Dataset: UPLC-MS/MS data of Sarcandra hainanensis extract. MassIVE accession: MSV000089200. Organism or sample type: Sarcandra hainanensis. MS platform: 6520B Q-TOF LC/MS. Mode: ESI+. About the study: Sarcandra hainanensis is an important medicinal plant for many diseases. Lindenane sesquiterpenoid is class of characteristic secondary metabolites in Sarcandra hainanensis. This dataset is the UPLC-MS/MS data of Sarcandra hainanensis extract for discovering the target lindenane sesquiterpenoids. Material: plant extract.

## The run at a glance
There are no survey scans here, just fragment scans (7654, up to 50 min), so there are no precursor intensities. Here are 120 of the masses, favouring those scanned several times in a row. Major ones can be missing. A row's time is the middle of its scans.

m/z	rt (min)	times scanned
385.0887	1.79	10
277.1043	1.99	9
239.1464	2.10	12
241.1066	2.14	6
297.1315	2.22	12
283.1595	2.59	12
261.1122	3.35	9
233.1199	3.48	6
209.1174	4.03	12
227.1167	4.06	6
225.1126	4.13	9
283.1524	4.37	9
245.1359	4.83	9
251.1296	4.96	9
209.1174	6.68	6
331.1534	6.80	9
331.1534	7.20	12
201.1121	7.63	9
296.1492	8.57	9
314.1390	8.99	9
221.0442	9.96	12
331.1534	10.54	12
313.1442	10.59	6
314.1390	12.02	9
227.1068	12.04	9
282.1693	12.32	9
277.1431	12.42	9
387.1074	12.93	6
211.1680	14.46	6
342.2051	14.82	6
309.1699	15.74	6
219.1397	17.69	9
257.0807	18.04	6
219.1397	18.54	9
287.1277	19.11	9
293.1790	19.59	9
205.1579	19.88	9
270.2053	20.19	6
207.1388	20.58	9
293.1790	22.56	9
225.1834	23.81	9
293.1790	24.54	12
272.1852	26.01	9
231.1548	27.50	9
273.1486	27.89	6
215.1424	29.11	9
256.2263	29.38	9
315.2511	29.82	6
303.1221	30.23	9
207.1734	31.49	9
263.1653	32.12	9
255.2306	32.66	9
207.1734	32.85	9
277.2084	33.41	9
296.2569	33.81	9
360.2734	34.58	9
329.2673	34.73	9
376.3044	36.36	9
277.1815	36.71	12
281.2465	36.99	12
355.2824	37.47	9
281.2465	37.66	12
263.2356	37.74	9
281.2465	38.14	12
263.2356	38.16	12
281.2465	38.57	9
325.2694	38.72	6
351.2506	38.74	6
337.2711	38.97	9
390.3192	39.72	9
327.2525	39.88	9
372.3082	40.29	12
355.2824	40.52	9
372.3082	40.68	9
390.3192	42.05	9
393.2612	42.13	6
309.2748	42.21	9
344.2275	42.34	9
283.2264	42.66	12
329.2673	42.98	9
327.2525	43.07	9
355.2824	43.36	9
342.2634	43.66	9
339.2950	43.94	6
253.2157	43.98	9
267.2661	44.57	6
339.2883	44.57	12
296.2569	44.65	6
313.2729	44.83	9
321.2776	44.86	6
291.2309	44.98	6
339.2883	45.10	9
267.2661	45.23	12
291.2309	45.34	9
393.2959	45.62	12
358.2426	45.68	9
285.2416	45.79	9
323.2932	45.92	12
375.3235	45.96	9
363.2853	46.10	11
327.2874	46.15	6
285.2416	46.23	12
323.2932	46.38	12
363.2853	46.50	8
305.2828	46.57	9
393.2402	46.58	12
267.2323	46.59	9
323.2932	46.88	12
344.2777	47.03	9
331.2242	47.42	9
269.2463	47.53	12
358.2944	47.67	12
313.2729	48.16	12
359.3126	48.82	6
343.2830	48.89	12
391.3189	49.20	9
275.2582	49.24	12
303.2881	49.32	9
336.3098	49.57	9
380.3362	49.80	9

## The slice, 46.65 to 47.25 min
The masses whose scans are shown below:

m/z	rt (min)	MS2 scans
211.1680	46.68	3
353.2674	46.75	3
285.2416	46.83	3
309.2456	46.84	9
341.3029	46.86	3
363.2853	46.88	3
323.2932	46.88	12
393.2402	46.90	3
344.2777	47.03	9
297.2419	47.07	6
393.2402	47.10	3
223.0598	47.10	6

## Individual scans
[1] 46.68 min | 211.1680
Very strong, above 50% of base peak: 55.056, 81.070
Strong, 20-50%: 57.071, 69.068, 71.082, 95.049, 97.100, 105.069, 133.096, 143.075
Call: The ion is C13H23O2+. Much of the strong signal is not assigned to this ion.

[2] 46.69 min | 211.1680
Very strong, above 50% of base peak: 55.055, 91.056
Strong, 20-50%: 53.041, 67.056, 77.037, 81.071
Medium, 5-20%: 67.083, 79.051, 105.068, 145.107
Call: Best ion formula, uncertain: C13H23O2+.
Fragment ions:
- 55.055 = C4H7+
- 77.037 = C6H5+
- 81.071 = C6H9+
- 105.068 = C8H9+

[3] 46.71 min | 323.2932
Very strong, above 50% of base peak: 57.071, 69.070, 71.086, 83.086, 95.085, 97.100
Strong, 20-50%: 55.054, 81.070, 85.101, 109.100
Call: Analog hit: FA 18:2 | [M+H]+ | delta +42.0470 | +C3H6. 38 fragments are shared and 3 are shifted. Ion C21H39O2+, neutral C21H38O2. Likely change: C3H6 more (longer chain). The link is tentative.
Fragment ions:
- 57.071 = C4H9+
- 69.070 = C5H9+
- 71.086 = C5H11+
- 81.070 = C6H9+
- 83.086 = C6H11+
- 85.101 = C6H13+
- 95.085 = C7H11+
- 97.100 = C7H13+
- 109.100 = C8H13+

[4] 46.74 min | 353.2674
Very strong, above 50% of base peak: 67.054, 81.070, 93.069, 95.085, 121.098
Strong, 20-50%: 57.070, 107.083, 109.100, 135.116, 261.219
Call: [M+H]+ of MG 18:3, C21H36O4.
Fragment ions:
- 57.070 = C4H9+
- 67.054 = C5H7+
- 81.070 = C6H9+
- 93.069 = C7H9+
- 95.085 = C7H11+
- 107.083 = C8H11+
- 109.100 = C8H13+
- 135.116 = C10H15+
- 261.219 = C18H29O+ (C3H8O3 lost)

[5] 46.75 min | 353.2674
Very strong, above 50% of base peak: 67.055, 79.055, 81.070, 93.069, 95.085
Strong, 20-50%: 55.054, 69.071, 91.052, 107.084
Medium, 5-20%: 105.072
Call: Probably MG 18:3, C21H36O4, as [M+H]+.
Fragment ions:
- 55.054 = C4H7+
- 67.055 = C5H7+
- 79.055 = C6H7+
- 81.070 = C6H9+
- 91.052 = C7H7+
- 93.069 = C7H9+
- 95.085 = C7H11+
- 107.084 = C8H11+

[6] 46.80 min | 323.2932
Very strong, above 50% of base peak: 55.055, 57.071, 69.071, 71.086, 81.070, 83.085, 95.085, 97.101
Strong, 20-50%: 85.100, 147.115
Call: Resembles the [M+H]+ spectrum of FA 22:1 (m/z 339.3258); the precursor differs by -CH4. 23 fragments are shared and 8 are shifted. Formula C21H38O2, [M+H]+. Treat the relationship as a lead only.
Fragment ions:
- 55.055 = C4H7+
- 57.071 = C4H9+
- 69.071 = C5H9+
- 71.086 = C5H11+
- 81.070 = C6H9+
- 83.085 = C6H11+
- 85.100 = C6H13+
- 95.085 = C7H11+
- 97.101 = C7H13+
- 147.115 = C11H15+

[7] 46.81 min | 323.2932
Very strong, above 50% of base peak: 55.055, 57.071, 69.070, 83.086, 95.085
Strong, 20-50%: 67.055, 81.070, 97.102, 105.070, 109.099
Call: The ion is C21H39O2+.
Fragment ions:
- 55.055 = C4H7+
- 57.071 = C4H9+
- 67.055 = C5H7+
- 69.070 = C5H9+
- 81.070 = C6H9+
- 83.086 = C6H11+
- 95.085 = C7H11+
- 97.102 = C7H13+
- 105.070 = C8H9+
- 109.099 = C8H13+

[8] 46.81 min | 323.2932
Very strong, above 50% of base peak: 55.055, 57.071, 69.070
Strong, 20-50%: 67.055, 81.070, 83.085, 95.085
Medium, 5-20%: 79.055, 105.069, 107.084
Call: The ion is C21H39O2+. Another ion of the same compound would help confirm this.
Fragment ions:
- 55.055 = C4H7+
- 57.071 = C4H9+
- 67.055 = C5H7+
- 69.070 = C5H9+
- 79.055 = C6H7+
- 81.070 = C6H9+
- 83.085 = C6H11+
- 95.085 = C7H11+
- 105.069 = C8H9+
- 107.084 = C8H11+

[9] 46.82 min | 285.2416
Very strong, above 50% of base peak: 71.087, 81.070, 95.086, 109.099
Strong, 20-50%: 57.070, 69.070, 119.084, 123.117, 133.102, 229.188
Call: The ion is C17H33O3+.
Fragment ions:
- 57.070 = C4H9+
- 69.070 = C5H9+
- 81.070 = C6H9+
- 95.086 = C7H11+
- 109.099 = C8H13+
- 119.084 = C9H11+
- 123.117 = C9H15+

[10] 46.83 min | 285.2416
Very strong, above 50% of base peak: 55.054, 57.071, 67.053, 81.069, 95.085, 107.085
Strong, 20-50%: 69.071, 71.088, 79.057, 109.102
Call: The ion is C17H33O3+.
Fragment ions:
- 55.054 = C4H7+
- 67.053 = C5H7+
- 69.071 = C5H9+
- 81.069 = C6H9+
- 95.085 = C7H11+
- 107.085 = C8H11+
- 109.102 = C8H13+

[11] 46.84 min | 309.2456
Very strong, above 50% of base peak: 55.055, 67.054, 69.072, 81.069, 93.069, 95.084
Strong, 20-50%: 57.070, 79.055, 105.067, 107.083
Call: Small ions: 79.055 C6H7+, 57.070 C4H9+, 55.055 C4H7+.

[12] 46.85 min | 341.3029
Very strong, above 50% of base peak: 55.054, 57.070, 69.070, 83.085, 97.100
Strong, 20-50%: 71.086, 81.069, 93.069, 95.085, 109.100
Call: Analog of FA 22:1; mass difference +1.9793, +O -CH2. (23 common, 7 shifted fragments) That gives C21H40O3 ([M+H]+). Treat the relationship as a lead only.
Fragment ions:
- 55.054 = C4H7+
- 57.070 = C4H9+
- 69.070 = C5H9+
- 71.086 = C5H11+
- 81.069 = C6H9+
- 83.085 = C6H11+
- 93.069 = C7H9+
- 95.085 = C7H11+
- 97.100 = C7H13+
- 109.100 = C8H13+

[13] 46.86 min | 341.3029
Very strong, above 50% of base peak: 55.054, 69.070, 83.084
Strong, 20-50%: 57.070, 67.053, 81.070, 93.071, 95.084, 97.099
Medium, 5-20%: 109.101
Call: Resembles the [M+H]+ spectrum of FA 22:1 (m/z 339.3258); the precursor differs by +O -CH2. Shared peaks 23, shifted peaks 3. Formula C21H40O3, [M+H]+. The formula is firmer than the structure.
Fragment ions:
- 55.054 = C4H7+
- 57.070 = C4H9+
- 67.053 = C5H7+
- 69.070 = C5H9+
- 81.070 = C6H9+
- 83.084 = C6H11+
- 93.071 = C7H9+
- 95.084 = C7H11+
- 109.101 = C8H13+

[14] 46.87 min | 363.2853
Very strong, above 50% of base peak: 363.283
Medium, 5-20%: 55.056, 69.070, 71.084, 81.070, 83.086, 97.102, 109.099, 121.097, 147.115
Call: Appears at about the same time as scan 12, and together they fit one molecule, C21H40O3, as [M+H]+ there and [M+Na]+ here. The ion is then C21H40NaO3+.
Fragment ions:
- 69.070 = C5H9+
- 71.084 = C5H11+
- 81.070 = C6H9+
- 83.086 = C6H11+
- 97.102 = C7H13+
- 147.115 = C11H15+
- 363.283 = C21H40NaO3+ (precursor)

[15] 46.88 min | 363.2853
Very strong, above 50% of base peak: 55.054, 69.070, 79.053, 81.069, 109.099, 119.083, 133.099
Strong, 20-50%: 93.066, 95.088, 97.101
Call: Appears at about the same time as scan 12, and the two masses fit one molecule, C21H40O3, as [M+H]+ there and [M+Na]+ here. The ion is then C21H40NaO3+.
Fragment ions:
- 55.054 = C4H7+
- 69.070 = C5H9+
- 79.053 = C6H7+
- 81.069 = C6H9+
- 97.101 = C7H13+

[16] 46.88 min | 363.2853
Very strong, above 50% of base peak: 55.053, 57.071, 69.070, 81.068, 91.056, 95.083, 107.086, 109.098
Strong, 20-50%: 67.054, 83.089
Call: Comes out with scan 12, and together they fit one molecule, C21H40O3, as [M+H]+ there and [M+Na]+ here. That would make the ion C21H40NaO3+.
Fragment ions:
- 55.053 = C4H7+
- 57.071 = C4H9+
- 67.054 = C5H7+
- 69.070 = C5H9+
- 107.086 = C8H11+

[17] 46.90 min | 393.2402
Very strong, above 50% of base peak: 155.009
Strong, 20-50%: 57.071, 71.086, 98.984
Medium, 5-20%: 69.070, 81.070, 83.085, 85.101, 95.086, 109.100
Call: The ion is C19H38O6P+. Likely class: Glycerophospholipids.
Fragment ions:
- 57.071 = C4H9+
- 69.070 = C5H9+
- 71.086 = C5H11+
- 81.070 = C6H9+
- 83.085 = C6H11+
- 85.101 = C6H13+
- 95.086 = C7H11+
- 98.984 = H4O4P+
- 109.100 = C8H13+
- 155.009 = C3H8O5P+

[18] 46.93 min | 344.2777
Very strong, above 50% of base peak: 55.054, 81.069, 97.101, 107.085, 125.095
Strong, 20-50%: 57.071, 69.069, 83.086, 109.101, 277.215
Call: Likely formula C19H34O4 ([M+NH4]+, ion C19H38NO4+).
Fragment ions:
- 55.054 = C4H7+
- 57.071 = C4H9+
- 69.069 = C5H9+
- 81.069 = C6H9+
- 83.086 = C6H11+
- 97.101 = C7H13+
- 107.085 = C8H11+
- 109.101 = C8H13+
- 125.095 = C8H13O+
- 277.215 = C18H29O2+
Possible structures for C19H34O4 [M+NH4]+ (probability):
- methyl 9,10-dioxooctadecanoate, CCCCCCCCC(=O)C(=O)CCCCCCCC(=O)OC (in silico) (11%)
- none of these (89%)

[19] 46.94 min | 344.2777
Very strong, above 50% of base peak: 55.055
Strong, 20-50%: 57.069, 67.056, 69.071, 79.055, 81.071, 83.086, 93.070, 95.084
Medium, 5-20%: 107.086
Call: The ion is C19H38NO4+.
Fragment ions:
- 55.055 = C4H7+
- 57.069 = C4H9+
- 79.055 = C6H7+
- 83.086 = C6H11+
- 93.070 = C7H9+
- 95.084 = C7H11+
- 107.086 = C8H11+

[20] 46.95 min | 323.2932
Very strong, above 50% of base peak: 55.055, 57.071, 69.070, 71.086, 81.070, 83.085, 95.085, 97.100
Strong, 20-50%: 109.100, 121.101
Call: Elutes with scan 12, and the two masses fit one molecule, C21H40O3, as [M+H]+ there and [M+H-H2O]+ here. That would make the ion C21H39O2+.
Fragment ions:
- 55.055 = C4H7+
- 57.071 = C4H9+
- 69.070 = C5H9+
- 71.086 = C5H11+
- 81.070 = C6H9+
- 83.085 = C6H11+
- 95.085 = C7H11+
- 97.100 = C7H13+
- 109.100 = C8H13+

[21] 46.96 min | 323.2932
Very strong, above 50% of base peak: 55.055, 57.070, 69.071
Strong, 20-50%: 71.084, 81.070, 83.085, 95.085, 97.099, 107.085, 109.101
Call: Appears at about the same time as scan 12, and the two masses fit one molecule, C21H40O3, as [M+H]+ there and [M+H-H2O]+ here. So this ion is probably C21H39O2+.
Fragment ions:
- 55.055 = C4H7+
- 57.070 = C4H9+
- 69.071 = C5H9+
- 71.084 = C5H11+
- 81.070 = C6H9+
- 83.085 = C6H11+
- 95.085 = C7H11+
- 107.085 = C8H11+
- 109.101 = C8H13+

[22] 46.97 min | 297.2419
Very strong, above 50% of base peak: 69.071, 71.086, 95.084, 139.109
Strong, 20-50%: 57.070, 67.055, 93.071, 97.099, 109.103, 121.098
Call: Tentatively the lipid FA 18:2;O (C18H32O3, [M+H]+). A better scan would help confirm this.
Fragment ions:
- 57.070 = C4H9+
- 67.055 = C5H7+
- 69.071 = C5H9+
- 71.086 = C5H11+
- 95.084 = C7H11+
- 97.099 = C7H13+

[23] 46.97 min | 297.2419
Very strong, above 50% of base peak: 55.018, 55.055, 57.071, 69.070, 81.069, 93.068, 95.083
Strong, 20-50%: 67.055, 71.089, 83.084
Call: Tentatively the lipid FA 18:2;O (C18H32O3, [M+H]+).
Fragment ions:
- 55.018 = C3H3O+
- 55.055 = C4H7+
- 57.071 = C4H9+
- 67.055 = C5H7+
- 69.070 = C5H9+
- 81.069 = C6H9+
- 83.084 = C6H11+
- 93.068 = C7H9+

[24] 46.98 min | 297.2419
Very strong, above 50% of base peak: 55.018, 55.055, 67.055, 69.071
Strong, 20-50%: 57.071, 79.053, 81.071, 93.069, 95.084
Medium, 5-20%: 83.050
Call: Tentatively the lipid FA 18:2;O (C18H32O3, [M+H]+).
Fragment ions:
- 55.018 = C3H3O+
- 55.055 = C4H7+
- 67.055 = C5H7+
- 79.053 = C6H7+
- 81.071 = C6H9+
- 93.069 = C7H9+
- 95.084 = C7H11+

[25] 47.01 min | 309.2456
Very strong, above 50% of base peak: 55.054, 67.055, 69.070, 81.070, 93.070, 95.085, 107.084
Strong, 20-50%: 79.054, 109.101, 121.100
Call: Small ions: 109.101 C8H13+, 93.070 C7H9+, 81.070 C6H9+, 69.070 C5H9+, 67.055 C5H7+, 55.054 C4H7+.

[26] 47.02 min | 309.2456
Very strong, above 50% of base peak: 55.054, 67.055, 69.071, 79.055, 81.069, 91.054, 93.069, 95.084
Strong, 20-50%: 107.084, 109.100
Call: Small ions: 91.054 C7H7+, 79.055 C6H7+, 69.071 C5H9+, 67.055 C5H7+, 55.054 C4H7+. Often a marker: 91.054 (benzyl or tropylium); isomers are possible.

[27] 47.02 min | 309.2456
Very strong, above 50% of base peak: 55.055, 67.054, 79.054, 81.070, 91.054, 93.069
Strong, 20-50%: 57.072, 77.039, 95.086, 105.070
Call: Small ions: 105.070 C8H9+, 95.086 C7H11+, 91.054 C7H7+, 81.070 C6H9+, 79.054 C6H7+, 77.039 C6H5+, 67.054 C5H7+, 55.055 C4H7+. Often a marker: 91.054 (benzyl or tropylium); isomers are possible.

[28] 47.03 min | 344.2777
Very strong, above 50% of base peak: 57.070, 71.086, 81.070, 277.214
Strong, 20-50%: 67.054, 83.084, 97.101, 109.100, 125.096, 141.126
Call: Likely formula C19H34O4 ([M+NH4]+, ion C19H38NO4+).
Fragment ions:
- 57.070 = C4H9+
- 67.054 = C5H7+
- 71.086 = C5H11+
- 81.070 = C6H9+
- 83.084 = C6H11+
- 97.101 = C7H13+
- 109.100 = C8H13+
- 125.096 = C8H13O+
- 141.126 = C9H17O+
- 277.214 = C18H29O2+

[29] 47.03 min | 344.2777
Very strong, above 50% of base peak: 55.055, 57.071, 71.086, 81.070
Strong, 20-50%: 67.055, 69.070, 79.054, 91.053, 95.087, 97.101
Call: The ion is C19H38NO4+.
Fragment ions:
- 55.055 = C4H7+
- 57.071 = C4H9+
- 67.055 = C5H7+
- 69.070 = C5H9+
- 71.086 = C5H11+
- 79.054 = C6H7+
- 81.070 = C6H9+
- 91.053 = C7H7+
- 95.087 = C7H11+
- 97.101 = C7H13+

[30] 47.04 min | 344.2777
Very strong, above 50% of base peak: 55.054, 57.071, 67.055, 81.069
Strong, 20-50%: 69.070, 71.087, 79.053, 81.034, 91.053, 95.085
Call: The ion is C19H38NO4+.
Fragment ions:
- 55.054 = C4H7+
- 57.071 = C4H9+
- 67.055 = C5H7+
- 69.070 = C5H9+
- 71.087 = C5H11+
- 79.053 = C6H7+
- 81.034 = C5H5O+
- 81.069 = C6H9+
- 91.053 = C7H7+
- 95.085 = C7H11+

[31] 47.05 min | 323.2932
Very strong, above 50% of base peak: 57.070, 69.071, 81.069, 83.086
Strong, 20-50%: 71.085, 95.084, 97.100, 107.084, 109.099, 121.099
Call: Comes out with scan 12, and the two masses fit one molecule, C21H40O3, as [M+H]+ there and [M+H-H2O]+ here. The ion is then C21H39O2+.
Fragment ions:
- 57.070 = C4H9+
- 71.085 = C5H11+
- 81.069 = C6H9+
- 83.086 = C6H11+
- 95.084 = C7H11+
- 97.100 = C7H13+
- 107.084 = C8H11+
- 109.099 = C8H13+

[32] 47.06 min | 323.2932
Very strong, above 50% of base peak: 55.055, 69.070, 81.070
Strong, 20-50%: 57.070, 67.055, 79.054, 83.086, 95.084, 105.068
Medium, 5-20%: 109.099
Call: This mass peaks at the same time as that of scan 12, and the two masses fit one molecule, C21H40O3, as [M+H]+ there and [M+H-H2O]+ here. The ion is then C21H39O2+.
Fragment ions:
- 55.055 = C4H7+
- 57.070 = C4H9+
- 67.055 = C5H7+
- 69.070 = C5H9+
- 79.054 = C6H7+
- 81.070 = C6H9+
- 83.086 = C6H11+
- 95.084 = C7H11+
- 109.099 = C8H13+

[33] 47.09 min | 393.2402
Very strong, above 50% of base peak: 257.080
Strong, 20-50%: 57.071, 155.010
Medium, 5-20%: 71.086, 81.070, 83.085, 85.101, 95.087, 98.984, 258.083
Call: Best ion formula, uncertain: C19H38O6P+. A better scan would help confirm this. Much of the strong signal is not assigned to this ion.

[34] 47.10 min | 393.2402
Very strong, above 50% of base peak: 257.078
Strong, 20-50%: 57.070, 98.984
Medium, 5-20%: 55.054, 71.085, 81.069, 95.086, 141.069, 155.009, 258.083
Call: Best ion formula, uncertain: C19H38O6P+. A better scan would help confirm this. Much of the strong signal is not assigned to this ion.

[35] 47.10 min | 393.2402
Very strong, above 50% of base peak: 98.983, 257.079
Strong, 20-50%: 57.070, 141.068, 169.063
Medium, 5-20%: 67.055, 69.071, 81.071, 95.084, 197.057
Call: Small ions: 69.071 C5H9+, 67.055 C5H7+, 57.070 C4H9+.

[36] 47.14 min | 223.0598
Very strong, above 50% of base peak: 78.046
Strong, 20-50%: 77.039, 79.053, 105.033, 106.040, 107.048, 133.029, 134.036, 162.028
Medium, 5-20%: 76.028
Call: [M+H]+ of C11H10O5; probably Isofraxidin, COc1cc2ccc(=O)oc2c(OC)c1O or a near isomer.
Fragment ions:
- 77.039 = C6H5+
- 79.053 = C6H7+
- 105.033 = C7H5O+
- 107.048 = C7H7O+
- 133.029 = C8H5O2+ (C3H6O3 lost)
Possible structures for C11H10O5 [M+H]+ (probability):
- Isofraxidin, COc1cc2ccc(=O)oc2c(OC)c1O (8%)
- Fraxidin, COc1cc2ccc(=O)oc2c(O)c1OC (8%)
- none of these (84%)

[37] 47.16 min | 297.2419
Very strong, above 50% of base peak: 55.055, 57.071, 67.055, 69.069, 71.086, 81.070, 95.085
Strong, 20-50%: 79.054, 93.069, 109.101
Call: Tentatively the lipid FA 18:2;O (C18H32O3, [M+H]+).
Fragment ions:
- 55.055 = C4H7+
- 67.055 = C5H7+
- 69.069 = C5H9+
- 71.086 = C5H11+
- 79.054 = C6H7+
- 81.070 = C6H9+
- 93.069 = C7H9+
- 95.085 = C7H11+
- 109.101 = C8H13+

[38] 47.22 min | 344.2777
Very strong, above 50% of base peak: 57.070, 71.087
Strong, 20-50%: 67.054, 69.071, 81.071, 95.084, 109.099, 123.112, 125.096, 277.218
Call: Best ion formula, uncertain: C19H38NO4+.
Fragment ions:
- 57.070 = C4H9+
- 67.054 = C5H7+
- 69.071 = C5H9+
- 71.087 = C5H11+
- 81.071 = C6H9+
- 95.084 = C7H11+
- 125.096 = C8H13O+

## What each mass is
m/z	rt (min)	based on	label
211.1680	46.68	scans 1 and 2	probably C13H23O2+ (the spectrum may be mixed)
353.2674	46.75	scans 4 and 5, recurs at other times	MG 18:3, C21H36O4 [M+H]+ (perhaps background, or a peak's tail)
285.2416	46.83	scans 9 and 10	C17H33O3+
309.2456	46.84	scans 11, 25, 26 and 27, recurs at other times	no label (perhaps background, or a peak's tail)
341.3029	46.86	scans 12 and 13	probably C21H40O3 [M+H]+
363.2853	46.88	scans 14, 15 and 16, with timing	probably [M+Na]+ of the molecule that gives 341.3029 (C21H40O3)
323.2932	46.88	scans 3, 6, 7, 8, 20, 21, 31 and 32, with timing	probably [M+H-H2O]+ of the molecule that gives 341.3029 (C21H40O3)
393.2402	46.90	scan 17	C19H38O6P+
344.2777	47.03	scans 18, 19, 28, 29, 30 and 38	probably C19H34O4 [M+NH4]+
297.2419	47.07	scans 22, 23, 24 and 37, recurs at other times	tentatively FA 18:2;O, C18H32O3 [M+H]+ (perhaps background, or a peak's tail)
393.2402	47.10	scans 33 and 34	tentatively C19H38O6P+ (the spectrum may be mixed)
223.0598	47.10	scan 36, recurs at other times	likely Isofraxidin or an isomer, C11H10O5 [M+H]+ (perhaps background, or a peak's tail)

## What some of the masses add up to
- At 46.86 min, 3 masses probably come from one molecule, C21H40O3: 341.3029 [M+H]+, 363.2853 [M+Na]+ and 323.2932 [M+H-H2O]+.